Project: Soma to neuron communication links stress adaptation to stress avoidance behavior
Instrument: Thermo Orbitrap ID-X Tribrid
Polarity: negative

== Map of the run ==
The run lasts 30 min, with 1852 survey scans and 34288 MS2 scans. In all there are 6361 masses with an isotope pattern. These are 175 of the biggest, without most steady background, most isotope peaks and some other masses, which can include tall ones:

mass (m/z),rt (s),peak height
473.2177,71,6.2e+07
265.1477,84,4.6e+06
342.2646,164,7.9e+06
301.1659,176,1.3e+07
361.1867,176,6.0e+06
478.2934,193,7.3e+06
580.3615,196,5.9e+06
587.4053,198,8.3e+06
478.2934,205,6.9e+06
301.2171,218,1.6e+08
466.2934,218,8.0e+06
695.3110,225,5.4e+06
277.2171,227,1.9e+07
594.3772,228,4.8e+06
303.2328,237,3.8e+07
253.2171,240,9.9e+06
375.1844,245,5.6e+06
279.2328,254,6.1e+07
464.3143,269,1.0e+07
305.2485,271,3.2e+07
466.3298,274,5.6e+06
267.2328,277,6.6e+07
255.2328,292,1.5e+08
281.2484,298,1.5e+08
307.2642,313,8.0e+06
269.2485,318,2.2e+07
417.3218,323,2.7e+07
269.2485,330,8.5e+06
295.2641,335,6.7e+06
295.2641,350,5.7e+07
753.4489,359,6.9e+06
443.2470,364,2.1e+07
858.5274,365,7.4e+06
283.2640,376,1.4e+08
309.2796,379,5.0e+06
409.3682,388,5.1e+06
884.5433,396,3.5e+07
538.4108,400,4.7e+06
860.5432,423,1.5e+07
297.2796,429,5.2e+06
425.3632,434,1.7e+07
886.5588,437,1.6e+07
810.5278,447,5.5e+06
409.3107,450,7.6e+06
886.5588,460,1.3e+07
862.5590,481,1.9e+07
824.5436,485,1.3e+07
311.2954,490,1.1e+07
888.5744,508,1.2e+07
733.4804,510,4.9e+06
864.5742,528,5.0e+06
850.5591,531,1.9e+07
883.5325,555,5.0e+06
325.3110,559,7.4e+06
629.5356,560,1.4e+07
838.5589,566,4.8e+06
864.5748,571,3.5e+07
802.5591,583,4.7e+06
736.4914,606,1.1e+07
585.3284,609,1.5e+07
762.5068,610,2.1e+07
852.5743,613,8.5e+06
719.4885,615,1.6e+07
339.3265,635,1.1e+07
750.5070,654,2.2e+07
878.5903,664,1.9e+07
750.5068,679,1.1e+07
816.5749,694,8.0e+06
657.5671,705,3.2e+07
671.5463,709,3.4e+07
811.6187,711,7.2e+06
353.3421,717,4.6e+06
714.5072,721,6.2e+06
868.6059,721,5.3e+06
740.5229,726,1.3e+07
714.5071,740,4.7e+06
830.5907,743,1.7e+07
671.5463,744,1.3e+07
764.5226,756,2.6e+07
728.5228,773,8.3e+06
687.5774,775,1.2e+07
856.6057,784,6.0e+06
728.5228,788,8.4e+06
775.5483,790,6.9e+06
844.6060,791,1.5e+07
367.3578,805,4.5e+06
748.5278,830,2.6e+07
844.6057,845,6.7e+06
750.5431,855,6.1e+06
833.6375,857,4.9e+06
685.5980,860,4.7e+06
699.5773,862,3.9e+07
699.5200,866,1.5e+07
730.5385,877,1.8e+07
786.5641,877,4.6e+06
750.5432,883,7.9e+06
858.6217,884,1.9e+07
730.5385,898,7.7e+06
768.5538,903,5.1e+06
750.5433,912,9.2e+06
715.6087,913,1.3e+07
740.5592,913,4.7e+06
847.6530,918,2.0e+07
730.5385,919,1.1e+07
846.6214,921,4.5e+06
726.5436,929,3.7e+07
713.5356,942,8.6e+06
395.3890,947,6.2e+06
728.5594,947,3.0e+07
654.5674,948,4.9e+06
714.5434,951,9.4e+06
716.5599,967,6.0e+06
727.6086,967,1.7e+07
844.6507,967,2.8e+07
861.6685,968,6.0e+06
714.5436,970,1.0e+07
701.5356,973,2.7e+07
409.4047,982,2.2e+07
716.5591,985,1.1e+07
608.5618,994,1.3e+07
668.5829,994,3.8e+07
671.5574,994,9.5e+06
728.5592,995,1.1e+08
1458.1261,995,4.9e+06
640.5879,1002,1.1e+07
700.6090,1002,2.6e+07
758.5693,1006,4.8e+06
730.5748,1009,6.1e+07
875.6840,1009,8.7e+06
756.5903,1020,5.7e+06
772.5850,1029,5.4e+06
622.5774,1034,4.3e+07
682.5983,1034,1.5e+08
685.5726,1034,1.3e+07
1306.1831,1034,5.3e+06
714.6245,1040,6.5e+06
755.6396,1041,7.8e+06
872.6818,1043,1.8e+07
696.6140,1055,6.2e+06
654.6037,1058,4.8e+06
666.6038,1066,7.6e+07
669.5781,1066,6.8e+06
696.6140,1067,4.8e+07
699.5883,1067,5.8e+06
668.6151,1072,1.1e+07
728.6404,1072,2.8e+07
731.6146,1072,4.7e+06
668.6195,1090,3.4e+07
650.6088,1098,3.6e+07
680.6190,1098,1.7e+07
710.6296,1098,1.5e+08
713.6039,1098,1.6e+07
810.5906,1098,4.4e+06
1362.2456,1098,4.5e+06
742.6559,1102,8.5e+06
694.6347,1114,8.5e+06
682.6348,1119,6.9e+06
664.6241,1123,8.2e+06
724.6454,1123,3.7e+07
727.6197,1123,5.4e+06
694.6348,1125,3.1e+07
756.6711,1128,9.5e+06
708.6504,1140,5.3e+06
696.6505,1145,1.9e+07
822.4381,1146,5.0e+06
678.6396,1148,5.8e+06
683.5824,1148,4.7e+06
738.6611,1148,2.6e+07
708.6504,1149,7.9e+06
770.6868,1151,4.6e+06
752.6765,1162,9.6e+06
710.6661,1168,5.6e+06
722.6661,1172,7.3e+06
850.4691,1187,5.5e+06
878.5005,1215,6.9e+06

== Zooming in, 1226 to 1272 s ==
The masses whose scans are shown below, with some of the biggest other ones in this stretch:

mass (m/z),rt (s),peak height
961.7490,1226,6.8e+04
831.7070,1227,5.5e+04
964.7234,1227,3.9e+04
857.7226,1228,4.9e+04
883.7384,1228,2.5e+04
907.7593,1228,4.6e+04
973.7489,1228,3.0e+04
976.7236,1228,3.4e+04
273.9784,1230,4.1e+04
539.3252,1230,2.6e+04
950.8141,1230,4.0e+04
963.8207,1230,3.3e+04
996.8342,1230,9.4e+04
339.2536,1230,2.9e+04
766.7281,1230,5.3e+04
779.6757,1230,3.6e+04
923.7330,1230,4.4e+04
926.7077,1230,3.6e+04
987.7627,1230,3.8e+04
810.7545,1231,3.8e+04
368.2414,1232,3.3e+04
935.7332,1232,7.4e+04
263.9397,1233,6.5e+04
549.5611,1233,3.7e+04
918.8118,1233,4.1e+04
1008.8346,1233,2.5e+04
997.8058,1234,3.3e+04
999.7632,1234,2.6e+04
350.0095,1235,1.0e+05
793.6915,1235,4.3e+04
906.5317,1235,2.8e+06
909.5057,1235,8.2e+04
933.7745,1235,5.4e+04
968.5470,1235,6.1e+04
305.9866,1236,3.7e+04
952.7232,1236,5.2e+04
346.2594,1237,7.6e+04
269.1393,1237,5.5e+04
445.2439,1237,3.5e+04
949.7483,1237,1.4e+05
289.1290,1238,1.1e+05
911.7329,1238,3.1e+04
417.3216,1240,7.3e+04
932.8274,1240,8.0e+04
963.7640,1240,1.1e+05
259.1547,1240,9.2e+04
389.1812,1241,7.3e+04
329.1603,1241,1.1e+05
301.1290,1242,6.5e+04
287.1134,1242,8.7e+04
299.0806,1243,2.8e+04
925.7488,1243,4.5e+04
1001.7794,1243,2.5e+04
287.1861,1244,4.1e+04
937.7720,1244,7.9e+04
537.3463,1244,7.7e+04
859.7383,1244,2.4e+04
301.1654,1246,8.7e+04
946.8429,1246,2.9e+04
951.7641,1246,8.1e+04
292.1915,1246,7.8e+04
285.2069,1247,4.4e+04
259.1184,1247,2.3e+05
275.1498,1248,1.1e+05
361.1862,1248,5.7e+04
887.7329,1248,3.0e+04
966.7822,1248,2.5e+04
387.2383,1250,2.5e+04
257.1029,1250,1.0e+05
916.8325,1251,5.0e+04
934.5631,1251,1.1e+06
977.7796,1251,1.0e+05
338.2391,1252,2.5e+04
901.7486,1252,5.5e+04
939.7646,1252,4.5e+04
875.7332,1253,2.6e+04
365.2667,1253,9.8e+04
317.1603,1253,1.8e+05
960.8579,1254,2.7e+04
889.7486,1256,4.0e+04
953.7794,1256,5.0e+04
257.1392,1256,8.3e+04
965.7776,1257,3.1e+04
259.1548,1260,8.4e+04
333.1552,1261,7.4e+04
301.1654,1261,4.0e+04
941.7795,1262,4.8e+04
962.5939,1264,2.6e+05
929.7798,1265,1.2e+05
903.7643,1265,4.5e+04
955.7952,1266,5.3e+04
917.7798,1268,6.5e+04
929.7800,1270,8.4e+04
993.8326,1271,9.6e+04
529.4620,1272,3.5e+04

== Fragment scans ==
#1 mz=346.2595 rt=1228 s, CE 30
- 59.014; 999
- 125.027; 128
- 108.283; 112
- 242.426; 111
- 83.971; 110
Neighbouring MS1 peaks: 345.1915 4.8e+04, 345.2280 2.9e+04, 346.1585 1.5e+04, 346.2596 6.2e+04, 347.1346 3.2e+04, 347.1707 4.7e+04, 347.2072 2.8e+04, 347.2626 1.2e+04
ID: The ion is C18H36NO5-. Estimated probability 0.95.
Annotated peaks:
  59.014: C2H3O2-

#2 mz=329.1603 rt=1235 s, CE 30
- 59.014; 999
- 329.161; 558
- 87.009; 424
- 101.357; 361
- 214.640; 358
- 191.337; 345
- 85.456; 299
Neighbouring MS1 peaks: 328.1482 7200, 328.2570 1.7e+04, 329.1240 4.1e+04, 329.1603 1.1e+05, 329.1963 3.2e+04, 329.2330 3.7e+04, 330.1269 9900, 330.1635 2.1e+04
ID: Ion formula probably C16H25O7-. This scan alone may not settle the call. Estimated probability 0.83.
Annotated peaks:
  59.014: C2H3O2-
  87.009: C3H3O3-
  329.161: C16H25O7- (precursor)

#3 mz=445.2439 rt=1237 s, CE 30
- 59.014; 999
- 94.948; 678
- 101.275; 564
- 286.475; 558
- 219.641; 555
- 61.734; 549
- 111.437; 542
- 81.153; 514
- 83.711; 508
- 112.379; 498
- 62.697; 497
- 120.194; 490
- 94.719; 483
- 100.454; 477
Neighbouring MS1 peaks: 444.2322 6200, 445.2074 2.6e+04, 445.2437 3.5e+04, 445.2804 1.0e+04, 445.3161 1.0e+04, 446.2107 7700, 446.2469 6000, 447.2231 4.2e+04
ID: Ion formula probably C22H37O9-. This ion alone may not settle the call. Much of the strong signal is not assigned to this ion. The spectrum may be mixed.

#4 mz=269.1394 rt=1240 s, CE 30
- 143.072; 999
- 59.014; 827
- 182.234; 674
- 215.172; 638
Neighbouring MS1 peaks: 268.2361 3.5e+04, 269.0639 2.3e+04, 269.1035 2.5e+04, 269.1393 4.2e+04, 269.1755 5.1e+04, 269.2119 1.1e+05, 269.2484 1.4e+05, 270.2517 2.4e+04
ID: Ion formula probably C14H21O5-. This scan alone may not settle the call. Estimated probability 0.78. The spectrum may be mixed.
Annotated peaks:
  59.014: C2H3O2-
  143.072: C7H11O3- (loss of C7H10O2)

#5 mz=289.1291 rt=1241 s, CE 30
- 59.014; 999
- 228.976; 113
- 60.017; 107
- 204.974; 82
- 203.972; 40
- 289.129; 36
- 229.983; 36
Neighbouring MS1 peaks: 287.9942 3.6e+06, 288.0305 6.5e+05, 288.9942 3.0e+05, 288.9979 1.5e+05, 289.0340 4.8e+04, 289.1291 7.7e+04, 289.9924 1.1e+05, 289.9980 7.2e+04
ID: The ion is C13H21O7-. This ion alone may not settle the call. Estimated probability 0.92.
Annotated peaks:
  59.014: C2H3O2-
  289.129: C13H21O7- (precursor)

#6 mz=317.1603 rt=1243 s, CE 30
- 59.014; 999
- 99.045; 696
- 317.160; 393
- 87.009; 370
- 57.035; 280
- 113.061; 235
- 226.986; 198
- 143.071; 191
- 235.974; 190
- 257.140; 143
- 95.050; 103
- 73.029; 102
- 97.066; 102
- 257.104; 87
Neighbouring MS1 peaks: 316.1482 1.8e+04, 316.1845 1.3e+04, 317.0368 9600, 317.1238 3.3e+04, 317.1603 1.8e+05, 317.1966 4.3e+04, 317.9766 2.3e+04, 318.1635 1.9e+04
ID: The ion is C15H25O7-. Estimated probability 0.97.
Annotated peaks:
  57.035: C3H5O-
  59.014: C2H3O2-
  73.029: C3H5O2-
  87.009: C3H3O3-
  95.050: C6H7O-
  97.066: C6H9O-
  99.045: C5H7O2-
  113.061: C6H9O2-
  143.071: C7H11O3- (loss of C8H14O4)
  257.104: C12H17O6- (loss of C3H8O)
  317.160: C15H25O7- (precursor)

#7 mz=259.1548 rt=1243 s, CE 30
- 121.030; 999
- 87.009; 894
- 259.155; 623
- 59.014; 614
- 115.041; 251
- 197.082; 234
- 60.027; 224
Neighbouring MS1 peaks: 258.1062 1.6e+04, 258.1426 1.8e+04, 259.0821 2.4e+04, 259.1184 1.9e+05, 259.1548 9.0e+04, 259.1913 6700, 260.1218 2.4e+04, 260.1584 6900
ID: The ion is C13H23O5-. Estimated probability 0.99.
Annotated peaks:
  59.014: C2H3O2-
  87.009: C3H3O3- (loss of C10H20O2)
  121.030: C7H5O2-
  197.082: C10H13O4-
  259.155: C13H23O5- (precursor)

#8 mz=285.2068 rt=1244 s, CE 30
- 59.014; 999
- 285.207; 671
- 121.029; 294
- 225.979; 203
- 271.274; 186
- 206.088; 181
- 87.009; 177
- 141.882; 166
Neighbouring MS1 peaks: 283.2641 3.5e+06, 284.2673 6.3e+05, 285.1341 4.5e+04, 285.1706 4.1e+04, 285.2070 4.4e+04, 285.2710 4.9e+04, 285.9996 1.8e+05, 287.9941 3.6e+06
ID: The ion is C16H29O4-. Estimated probability 0.99.
Annotated peaks:
  59.014: C2H3O2-
  87.009: C3H3O3- (loss of C13H26O)
  121.029: C7H5O2-
  285.207: C16H29O4- (precursor)

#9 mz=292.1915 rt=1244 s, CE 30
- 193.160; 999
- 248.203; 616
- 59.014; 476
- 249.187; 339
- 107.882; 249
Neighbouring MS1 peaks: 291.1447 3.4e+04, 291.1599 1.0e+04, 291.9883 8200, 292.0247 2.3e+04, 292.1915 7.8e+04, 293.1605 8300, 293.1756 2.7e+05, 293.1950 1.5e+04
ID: The ion is C17H26NO3-. Estimated probability 0.96.
Annotated peaks:
  59.014: C2H3O2-
  193.160: C13H21O- (loss of C4H5NO2)
  249.187: C16H25O2- (loss of HNCO)

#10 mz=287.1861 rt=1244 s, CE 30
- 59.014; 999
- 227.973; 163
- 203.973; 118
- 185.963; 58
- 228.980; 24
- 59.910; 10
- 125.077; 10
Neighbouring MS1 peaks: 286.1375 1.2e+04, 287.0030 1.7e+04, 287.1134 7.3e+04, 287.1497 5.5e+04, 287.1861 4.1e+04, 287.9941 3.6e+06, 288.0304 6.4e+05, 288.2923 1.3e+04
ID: The ion is C15H27O5-. This ion alone may not settle the call. Estimated probability 0.91.
Annotated peaks:
  59.014: C2H3O2-

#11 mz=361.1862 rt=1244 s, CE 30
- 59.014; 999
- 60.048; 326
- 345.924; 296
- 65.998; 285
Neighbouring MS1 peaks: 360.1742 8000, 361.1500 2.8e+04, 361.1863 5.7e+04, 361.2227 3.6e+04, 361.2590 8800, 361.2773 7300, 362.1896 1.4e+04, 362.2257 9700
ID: The ion is C17H29O8-. Estimated probability 0.94.
Annotated peaks:
  59.014: C2H3O2-

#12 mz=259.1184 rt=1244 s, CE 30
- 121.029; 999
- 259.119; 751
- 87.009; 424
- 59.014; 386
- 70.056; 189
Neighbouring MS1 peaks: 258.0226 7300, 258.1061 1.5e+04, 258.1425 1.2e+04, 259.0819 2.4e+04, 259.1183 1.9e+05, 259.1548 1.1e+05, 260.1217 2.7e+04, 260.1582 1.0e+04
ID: The ion is C12H19O6-. Estimated probability 0.94.
Annotated peaks:
  59.014: C2H3O2-
  87.009: C3H3O3- (loss of C9H16O3)
  121.029: C7H5O2-
  259.119: C12H19O6- (precursor)

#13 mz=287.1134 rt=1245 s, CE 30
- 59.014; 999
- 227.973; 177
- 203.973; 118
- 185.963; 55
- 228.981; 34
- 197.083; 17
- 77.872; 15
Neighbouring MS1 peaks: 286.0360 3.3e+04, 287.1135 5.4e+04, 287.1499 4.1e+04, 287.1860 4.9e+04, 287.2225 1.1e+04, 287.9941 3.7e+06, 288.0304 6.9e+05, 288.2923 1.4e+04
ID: Ion formula probably C13H19O7-. Estimated probability 0.56. The spectrum may be mixed.
Annotated peaks:
  59.014: C2H3O2-

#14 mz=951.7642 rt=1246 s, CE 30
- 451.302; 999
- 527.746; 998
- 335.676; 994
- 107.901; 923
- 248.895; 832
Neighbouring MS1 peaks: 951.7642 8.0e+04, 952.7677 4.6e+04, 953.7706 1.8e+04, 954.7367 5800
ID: Ion formula probably C60H103O8-. Much of the strong signal is not assigned to this ion.

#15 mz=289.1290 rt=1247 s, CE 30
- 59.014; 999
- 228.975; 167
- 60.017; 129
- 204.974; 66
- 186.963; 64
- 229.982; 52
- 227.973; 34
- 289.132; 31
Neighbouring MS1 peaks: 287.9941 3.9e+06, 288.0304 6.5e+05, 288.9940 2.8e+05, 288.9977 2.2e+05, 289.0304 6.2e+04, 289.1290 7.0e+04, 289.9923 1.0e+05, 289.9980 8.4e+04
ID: The ion is C13H21O7-. This ion alone may not settle the call. Estimated probability 0.93.
Annotated peaks:
  59.014: C2H3O2-
  289.132: C13H21O7- (precursor)

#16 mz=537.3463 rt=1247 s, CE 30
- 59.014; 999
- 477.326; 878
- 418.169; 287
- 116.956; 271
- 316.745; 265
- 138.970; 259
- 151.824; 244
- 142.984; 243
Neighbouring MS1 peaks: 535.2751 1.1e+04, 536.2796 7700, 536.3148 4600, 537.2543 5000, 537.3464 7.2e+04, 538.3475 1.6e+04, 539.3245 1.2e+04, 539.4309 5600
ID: Losses from the precursor: C2H4O2 to 477.326.

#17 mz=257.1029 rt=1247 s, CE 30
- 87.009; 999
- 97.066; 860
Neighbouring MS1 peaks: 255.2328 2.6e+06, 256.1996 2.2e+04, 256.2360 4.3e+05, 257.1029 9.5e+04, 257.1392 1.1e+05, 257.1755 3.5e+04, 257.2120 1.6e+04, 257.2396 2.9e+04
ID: The ion is C12H17O6-. Estimated probability 0.97.
Annotated peaks:
  87.009: C3H3O3- (loss of C9H14O3)
  97.066: C6H9O- (loss of C6H8O5)

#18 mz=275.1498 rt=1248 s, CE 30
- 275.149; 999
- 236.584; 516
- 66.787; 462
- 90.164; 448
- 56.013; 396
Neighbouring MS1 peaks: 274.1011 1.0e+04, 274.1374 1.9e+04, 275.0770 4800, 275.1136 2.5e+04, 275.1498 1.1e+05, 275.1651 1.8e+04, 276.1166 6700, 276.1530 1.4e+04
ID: Ion formula probably C13H23O6-. This scan alone may not settle the call. Much of the strong signal is not assigned to this ion.

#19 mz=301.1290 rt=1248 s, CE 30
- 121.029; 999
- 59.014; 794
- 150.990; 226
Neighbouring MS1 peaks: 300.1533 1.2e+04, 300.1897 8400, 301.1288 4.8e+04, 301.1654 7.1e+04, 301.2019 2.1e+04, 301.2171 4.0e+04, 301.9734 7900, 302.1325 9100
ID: The ion is C14H21O7-. Estimated probability 0.97.
Annotated peaks:
  59.014: C2H3O2-
  121.029: C7H5O2- (loss of C7H16O5)

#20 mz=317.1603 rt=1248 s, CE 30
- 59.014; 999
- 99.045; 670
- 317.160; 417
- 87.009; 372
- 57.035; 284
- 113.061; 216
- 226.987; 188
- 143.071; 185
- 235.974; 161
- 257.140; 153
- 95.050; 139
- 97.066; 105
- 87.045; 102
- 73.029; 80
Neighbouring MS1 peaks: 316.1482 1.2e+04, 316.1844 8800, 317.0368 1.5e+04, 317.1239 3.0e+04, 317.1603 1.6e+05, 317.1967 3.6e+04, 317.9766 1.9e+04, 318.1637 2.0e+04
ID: The ion is C15H25O7-. Estimated probability 0.97.
Annotated peaks:
  57.035: C3H5O-
  59.014: C2H3O2-
  73.029: C3H5O2-
  87.009: C3H3O3-
  87.045: C4H7O2-
  95.050: C6H7O-
  97.066: C6H9O-
  99.045: C5H7O2-
  113.061: C6H9O2-
  143.071: C7H11O3- (loss of C8H14O4)
  257.140: C13H21O5- (loss of C2H4O2)
  317.160: C15H25O7- (precursor)

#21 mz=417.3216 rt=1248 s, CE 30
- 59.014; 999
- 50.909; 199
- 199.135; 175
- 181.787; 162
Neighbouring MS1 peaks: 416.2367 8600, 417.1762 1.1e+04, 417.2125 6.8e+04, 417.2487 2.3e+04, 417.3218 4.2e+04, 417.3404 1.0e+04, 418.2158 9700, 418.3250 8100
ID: The ion is C23H45O6-. Estimated probability 0.92.
Annotated peaks:
  59.014: C2H3O2-

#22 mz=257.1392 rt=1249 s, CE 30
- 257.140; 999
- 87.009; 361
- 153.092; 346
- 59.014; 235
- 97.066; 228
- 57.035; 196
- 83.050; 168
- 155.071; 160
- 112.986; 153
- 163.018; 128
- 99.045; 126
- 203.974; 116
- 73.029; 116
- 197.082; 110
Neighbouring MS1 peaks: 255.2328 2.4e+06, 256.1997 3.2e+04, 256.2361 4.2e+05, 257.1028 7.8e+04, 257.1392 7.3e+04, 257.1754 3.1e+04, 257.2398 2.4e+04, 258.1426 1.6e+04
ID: The ion is C13H21O5-. Estimated probability 0.93.
Annotated peaks:
  57.035: C3H5O-
  59.014: C2H3O2- (loss of C11H18O3)
  73.029: C3H5O2- (loss of C10H16O3)
  83.050: C5H7O- (loss of C8H14O4)
  87.009: C3H3O3- (loss of C10H18O2)
  97.066: C6H9O- (loss of C7H12O4)
  99.045: C5H7O2- (loss of C8H14O3)
  153.092: C9H13O2- (loss of C4H8O3)
  155.071: C8H11O3- (loss of C5H10O2)
  197.082: C10H13O4- (loss of C3H8O)
  257.140: C13H21O5- (precursor)

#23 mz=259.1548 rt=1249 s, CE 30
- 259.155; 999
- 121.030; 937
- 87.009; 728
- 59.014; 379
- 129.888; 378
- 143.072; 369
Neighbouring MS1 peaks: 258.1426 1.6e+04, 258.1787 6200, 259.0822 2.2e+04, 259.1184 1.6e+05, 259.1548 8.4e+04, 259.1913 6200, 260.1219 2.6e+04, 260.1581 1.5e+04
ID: The ion is C13H23O5-. Estimated probability 0.96.
Annotated peaks:
  59.014: C2H3O2-
  87.009: C3H3O3- (loss of C10H20O2)
  121.030: C7H5O2-
  143.072: C7H11O3- (loss of C6H12O2)
  259.155: C13H23O5- (precursor)

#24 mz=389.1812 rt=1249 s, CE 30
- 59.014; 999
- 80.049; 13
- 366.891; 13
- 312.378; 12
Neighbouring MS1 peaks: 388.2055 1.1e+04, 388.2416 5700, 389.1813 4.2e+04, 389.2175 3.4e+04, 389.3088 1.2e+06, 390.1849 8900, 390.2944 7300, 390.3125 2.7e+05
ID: The ion is C18H29O9-. Estimated probability 0.90.
Annotated peaks:
  59.014: C2H3O2-

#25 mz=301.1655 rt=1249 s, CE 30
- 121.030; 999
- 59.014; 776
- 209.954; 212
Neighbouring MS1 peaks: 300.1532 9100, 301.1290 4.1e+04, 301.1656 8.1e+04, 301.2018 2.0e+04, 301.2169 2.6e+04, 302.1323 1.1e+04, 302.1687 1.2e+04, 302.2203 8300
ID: The ion is C15H25O6-. Estimated probability 0.90.
Annotated peaks:
  59.014: C2H3O2-
  121.030: C7H5O2-

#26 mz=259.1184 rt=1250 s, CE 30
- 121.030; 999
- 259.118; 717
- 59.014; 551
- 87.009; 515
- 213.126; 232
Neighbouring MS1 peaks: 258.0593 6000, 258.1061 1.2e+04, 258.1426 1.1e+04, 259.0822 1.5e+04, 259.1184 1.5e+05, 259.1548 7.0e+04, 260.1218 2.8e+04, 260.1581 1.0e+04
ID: The ion is C12H19O6-. Estimated probability 0.94.
Annotated peaks:
  59.014: C2H3O2-
  87.009: C3H3O3- (loss of C9H16O3)
  121.030: C7H5O2-
  259.118: C12H19O6- (precursor)

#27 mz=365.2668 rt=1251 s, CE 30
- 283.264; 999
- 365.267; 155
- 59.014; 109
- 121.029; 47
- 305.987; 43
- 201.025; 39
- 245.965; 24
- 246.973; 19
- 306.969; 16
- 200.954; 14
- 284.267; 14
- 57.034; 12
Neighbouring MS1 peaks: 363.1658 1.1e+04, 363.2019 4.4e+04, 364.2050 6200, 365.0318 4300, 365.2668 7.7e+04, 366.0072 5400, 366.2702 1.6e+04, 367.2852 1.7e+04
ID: The ion is C20H38NaO4-. This ion alone may not settle the call. Estimated probability 0.93.
Annotated peaks:
  59.014: C2H3O2-
  283.264: C18H35O2- (loss of C2H3NaO2)
  365.267: C20H38NaO4- (precursor)

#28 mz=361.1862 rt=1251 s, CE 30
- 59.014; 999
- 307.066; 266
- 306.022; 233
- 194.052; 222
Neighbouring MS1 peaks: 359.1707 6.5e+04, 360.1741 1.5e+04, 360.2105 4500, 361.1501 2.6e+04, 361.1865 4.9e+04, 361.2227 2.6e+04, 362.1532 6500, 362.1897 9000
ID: The ion is C17H29O8-. Estimated probability 0.95.
Annotated peaks:
  59.014: C2H3O2-

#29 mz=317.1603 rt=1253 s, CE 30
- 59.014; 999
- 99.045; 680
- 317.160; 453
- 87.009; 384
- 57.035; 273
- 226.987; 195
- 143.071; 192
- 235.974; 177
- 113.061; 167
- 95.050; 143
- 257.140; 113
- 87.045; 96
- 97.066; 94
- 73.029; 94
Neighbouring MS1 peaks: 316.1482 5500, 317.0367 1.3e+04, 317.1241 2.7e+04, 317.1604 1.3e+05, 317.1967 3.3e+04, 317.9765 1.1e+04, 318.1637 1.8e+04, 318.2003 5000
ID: The ion is C15H25O7-. Estimated probability 0.97.
Annotated peaks:
  57.035: C3H5O-
  59.014: C2H3O2-
  73.029: C3H5O2-
  87.009: C3H3O3-
  87.045: C4H7O2-
  95.050: C6H7O-
  97.066: C6H9O-
  99.045: C5H7O2-
  113.061: C6H9O2-
  143.071: C7H11O3- (loss of C8H14O4)
  257.140: C13H21O5- (loss of C2H4O2)
  317.160: C15H25O7- (precursor)

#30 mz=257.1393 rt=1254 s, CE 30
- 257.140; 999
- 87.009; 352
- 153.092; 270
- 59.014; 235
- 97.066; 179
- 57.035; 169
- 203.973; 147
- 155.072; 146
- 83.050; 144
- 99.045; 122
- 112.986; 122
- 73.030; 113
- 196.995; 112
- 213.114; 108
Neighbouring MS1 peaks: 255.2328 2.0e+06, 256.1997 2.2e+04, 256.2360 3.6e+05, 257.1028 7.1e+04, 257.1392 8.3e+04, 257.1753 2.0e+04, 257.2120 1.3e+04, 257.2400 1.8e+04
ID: The ion is C13H21O5-. Estimated probability 0.93.
Annotated peaks:
  57.035: C3H5O-
  59.014: C2H3O2- (loss of C11H18O3)
  73.030: C3H5O2- (loss of C10H16O3)
  83.050: C5H7O- (loss of C8H14O4)
  87.009: C3H3O3- (loss of C10H18O2)
  97.066: C6H9O- (loss of C7H12O4)
  99.045: C5H7O2- (loss of C8H14O3)
  153.092: C9H13O2- (loss of C4H8O3)
  155.072: C8H11O3- (loss of C5H10O2)
  213.114: C11H17O4- (loss of C2H4O)
  257.140: C13H21O5- (precursor)

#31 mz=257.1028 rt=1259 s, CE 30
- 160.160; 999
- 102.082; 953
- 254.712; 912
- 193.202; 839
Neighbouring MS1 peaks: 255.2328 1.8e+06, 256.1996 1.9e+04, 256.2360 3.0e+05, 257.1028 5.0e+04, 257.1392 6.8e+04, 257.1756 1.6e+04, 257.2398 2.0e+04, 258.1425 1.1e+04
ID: The ion is C12H17O6-. This scan alone may not settle the call. The spectrum may be mixed.

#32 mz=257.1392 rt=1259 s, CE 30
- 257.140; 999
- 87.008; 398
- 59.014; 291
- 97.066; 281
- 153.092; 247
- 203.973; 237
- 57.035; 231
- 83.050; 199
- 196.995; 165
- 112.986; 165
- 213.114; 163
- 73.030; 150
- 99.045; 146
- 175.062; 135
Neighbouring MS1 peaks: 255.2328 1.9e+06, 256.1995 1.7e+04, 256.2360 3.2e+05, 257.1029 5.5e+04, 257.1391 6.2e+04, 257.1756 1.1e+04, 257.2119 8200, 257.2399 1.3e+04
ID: The ion is C13H21O5-. Estimated probability 0.97.
Annotated peaks:
  57.035: C3H5O-
  59.014: C2H3O2- (loss of C11H18O3)
  73.030: C3H5O2- (loss of C10H16O3)
  83.050: C5H7O- (loss of C8H14O4)
  87.008: C3H3O3- (loss of C10H18O2)
  97.066: C6H9O- (loss of C7H12O4)
  99.045: C5H7O2- (loss of C8H14O3)
  153.092: C9H13O2- (loss of C4H8O3)
  175.062: C7H11O5- (loss of C6H10)
  213.114: C11H17O4- (loss of C2H4O)
  257.140: C13H21O5- (precursor)

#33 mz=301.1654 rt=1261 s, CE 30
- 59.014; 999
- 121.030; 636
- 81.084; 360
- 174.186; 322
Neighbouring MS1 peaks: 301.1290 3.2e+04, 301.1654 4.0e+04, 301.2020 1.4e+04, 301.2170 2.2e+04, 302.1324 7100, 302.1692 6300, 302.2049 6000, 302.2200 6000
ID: The ion is C15H25O6-. Estimated probability 0.98.
Annotated peaks:
  59.014: C2H3O2-
  121.030: C7H5O2-

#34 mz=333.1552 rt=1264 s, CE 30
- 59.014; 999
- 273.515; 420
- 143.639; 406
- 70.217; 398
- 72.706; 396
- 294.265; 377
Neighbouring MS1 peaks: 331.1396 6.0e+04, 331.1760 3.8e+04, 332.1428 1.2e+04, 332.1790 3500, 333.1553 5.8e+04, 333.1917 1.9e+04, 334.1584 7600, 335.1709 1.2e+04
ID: Ion formula probably C15H25O8-. This scan alone may not settle the call. Much of the strong signal is not assigned to this ion.

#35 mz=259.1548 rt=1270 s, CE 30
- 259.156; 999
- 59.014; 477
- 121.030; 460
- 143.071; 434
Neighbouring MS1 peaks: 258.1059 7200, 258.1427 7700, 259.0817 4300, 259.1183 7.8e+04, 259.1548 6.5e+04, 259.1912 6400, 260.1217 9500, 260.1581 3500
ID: The ion is C13H23O5-. Estimated probability 0.99.
Annotated peaks:
  59.014: C2H3O2-
  121.030: C7H5O2-
  143.071: C7H11O3- (loss of C6H12O2)
  259.156: C13H23O5- (precursor)

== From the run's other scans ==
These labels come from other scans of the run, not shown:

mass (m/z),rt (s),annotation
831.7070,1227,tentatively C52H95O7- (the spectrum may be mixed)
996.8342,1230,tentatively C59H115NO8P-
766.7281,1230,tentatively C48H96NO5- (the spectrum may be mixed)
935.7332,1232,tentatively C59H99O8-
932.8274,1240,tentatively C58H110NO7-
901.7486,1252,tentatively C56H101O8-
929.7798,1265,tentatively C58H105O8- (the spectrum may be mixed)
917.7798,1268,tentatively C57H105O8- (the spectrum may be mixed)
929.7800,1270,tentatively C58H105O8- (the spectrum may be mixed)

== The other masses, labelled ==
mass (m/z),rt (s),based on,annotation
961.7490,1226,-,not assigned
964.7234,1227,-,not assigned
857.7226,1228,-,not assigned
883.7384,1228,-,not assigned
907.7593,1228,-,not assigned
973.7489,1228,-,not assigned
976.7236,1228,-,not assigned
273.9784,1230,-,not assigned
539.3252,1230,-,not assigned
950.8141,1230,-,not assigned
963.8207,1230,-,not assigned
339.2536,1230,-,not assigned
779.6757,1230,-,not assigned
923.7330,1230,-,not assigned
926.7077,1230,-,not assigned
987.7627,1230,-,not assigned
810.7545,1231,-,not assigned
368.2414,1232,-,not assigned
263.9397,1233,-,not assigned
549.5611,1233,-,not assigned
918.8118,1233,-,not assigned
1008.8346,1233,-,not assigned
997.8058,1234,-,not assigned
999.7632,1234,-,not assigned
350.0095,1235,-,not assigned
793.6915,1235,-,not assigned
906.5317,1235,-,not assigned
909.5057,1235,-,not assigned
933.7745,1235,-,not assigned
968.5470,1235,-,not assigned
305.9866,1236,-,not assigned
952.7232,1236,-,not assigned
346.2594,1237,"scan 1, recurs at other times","C18H36NO5- (perhaps background, or a peak's tail)"
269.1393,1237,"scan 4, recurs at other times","tentatively C14H21O5- (the spectrum may be mixed) (perhaps background, or a peak's tail)"
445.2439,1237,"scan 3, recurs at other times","tentatively C22H37O9- (the spectrum may be mixed) (perhaps background, or a peak's tail)"
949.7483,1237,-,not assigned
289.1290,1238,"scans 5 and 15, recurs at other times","probably C13H21O7- (perhaps background, or a peak's tail)"
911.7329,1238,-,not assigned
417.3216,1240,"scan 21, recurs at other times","C23H45O6- (perhaps background, or a peak's tail)"
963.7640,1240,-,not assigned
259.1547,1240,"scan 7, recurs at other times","C13H23O5- (perhaps background, or a peak's tail)"
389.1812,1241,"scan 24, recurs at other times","C18H29O9- (perhaps background, or a peak's tail)"
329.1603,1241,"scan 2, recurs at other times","tentatively C16H25O7- (perhaps background, or a peak's tail)"
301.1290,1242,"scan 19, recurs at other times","C14H21O7- (perhaps background, or a peak's tail)"
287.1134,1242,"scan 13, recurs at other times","tentatively C13H19O7- (the spectrum may be mixed) (perhaps background, or a peak's tail)"
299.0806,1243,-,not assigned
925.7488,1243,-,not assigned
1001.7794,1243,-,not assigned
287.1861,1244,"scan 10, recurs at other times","probably C15H27O5- (perhaps background, or a peak's tail)"
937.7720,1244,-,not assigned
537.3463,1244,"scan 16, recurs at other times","not assigned (perhaps background, or a peak's tail)"
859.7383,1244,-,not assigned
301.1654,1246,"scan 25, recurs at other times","C15H25O6- (perhaps background, or a peak's tail)"
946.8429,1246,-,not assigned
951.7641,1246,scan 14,tentatively C60H103O8- (the spectrum may be mixed)
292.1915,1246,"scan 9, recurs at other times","C17H26NO3- (perhaps background, or a peak's tail)"
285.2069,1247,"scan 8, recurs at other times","C16H29O4- (perhaps background, or a peak's tail)"
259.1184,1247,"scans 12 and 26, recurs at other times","C12H19O6- (perhaps background, or a peak's tail)"
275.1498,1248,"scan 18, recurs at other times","tentatively C13H23O6- (the spectrum may be mixed) (perhaps background, or a peak's tail)"
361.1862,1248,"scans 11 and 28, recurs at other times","C17H29O8- (perhaps background, or a peak's tail)"
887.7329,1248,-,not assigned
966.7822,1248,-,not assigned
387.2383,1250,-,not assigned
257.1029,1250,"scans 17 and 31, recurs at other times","C12H17O6- (perhaps background, or a peak's tail)"
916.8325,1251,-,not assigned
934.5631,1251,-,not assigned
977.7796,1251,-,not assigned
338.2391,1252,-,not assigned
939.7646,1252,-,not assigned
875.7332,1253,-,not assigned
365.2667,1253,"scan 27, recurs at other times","probably C20H38NaO4- (perhaps background, or a peak's tail)"
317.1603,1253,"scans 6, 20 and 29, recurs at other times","C15H25O7- (perhaps background, or a peak's tail)"
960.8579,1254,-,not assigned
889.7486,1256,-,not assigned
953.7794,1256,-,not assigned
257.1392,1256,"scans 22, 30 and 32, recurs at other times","C13H21O5- (perhaps background, or a peak's tail)"
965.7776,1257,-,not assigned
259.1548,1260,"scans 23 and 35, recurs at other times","C13H23O5- (perhaps background, or a peak's tail)"
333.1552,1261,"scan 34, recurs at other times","tentatively C15H25O8- (the spectrum may be mixed) (perhaps background, or a peak's tail)"
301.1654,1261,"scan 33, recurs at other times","C15H25O6- (perhaps background, or a peak's tail)"
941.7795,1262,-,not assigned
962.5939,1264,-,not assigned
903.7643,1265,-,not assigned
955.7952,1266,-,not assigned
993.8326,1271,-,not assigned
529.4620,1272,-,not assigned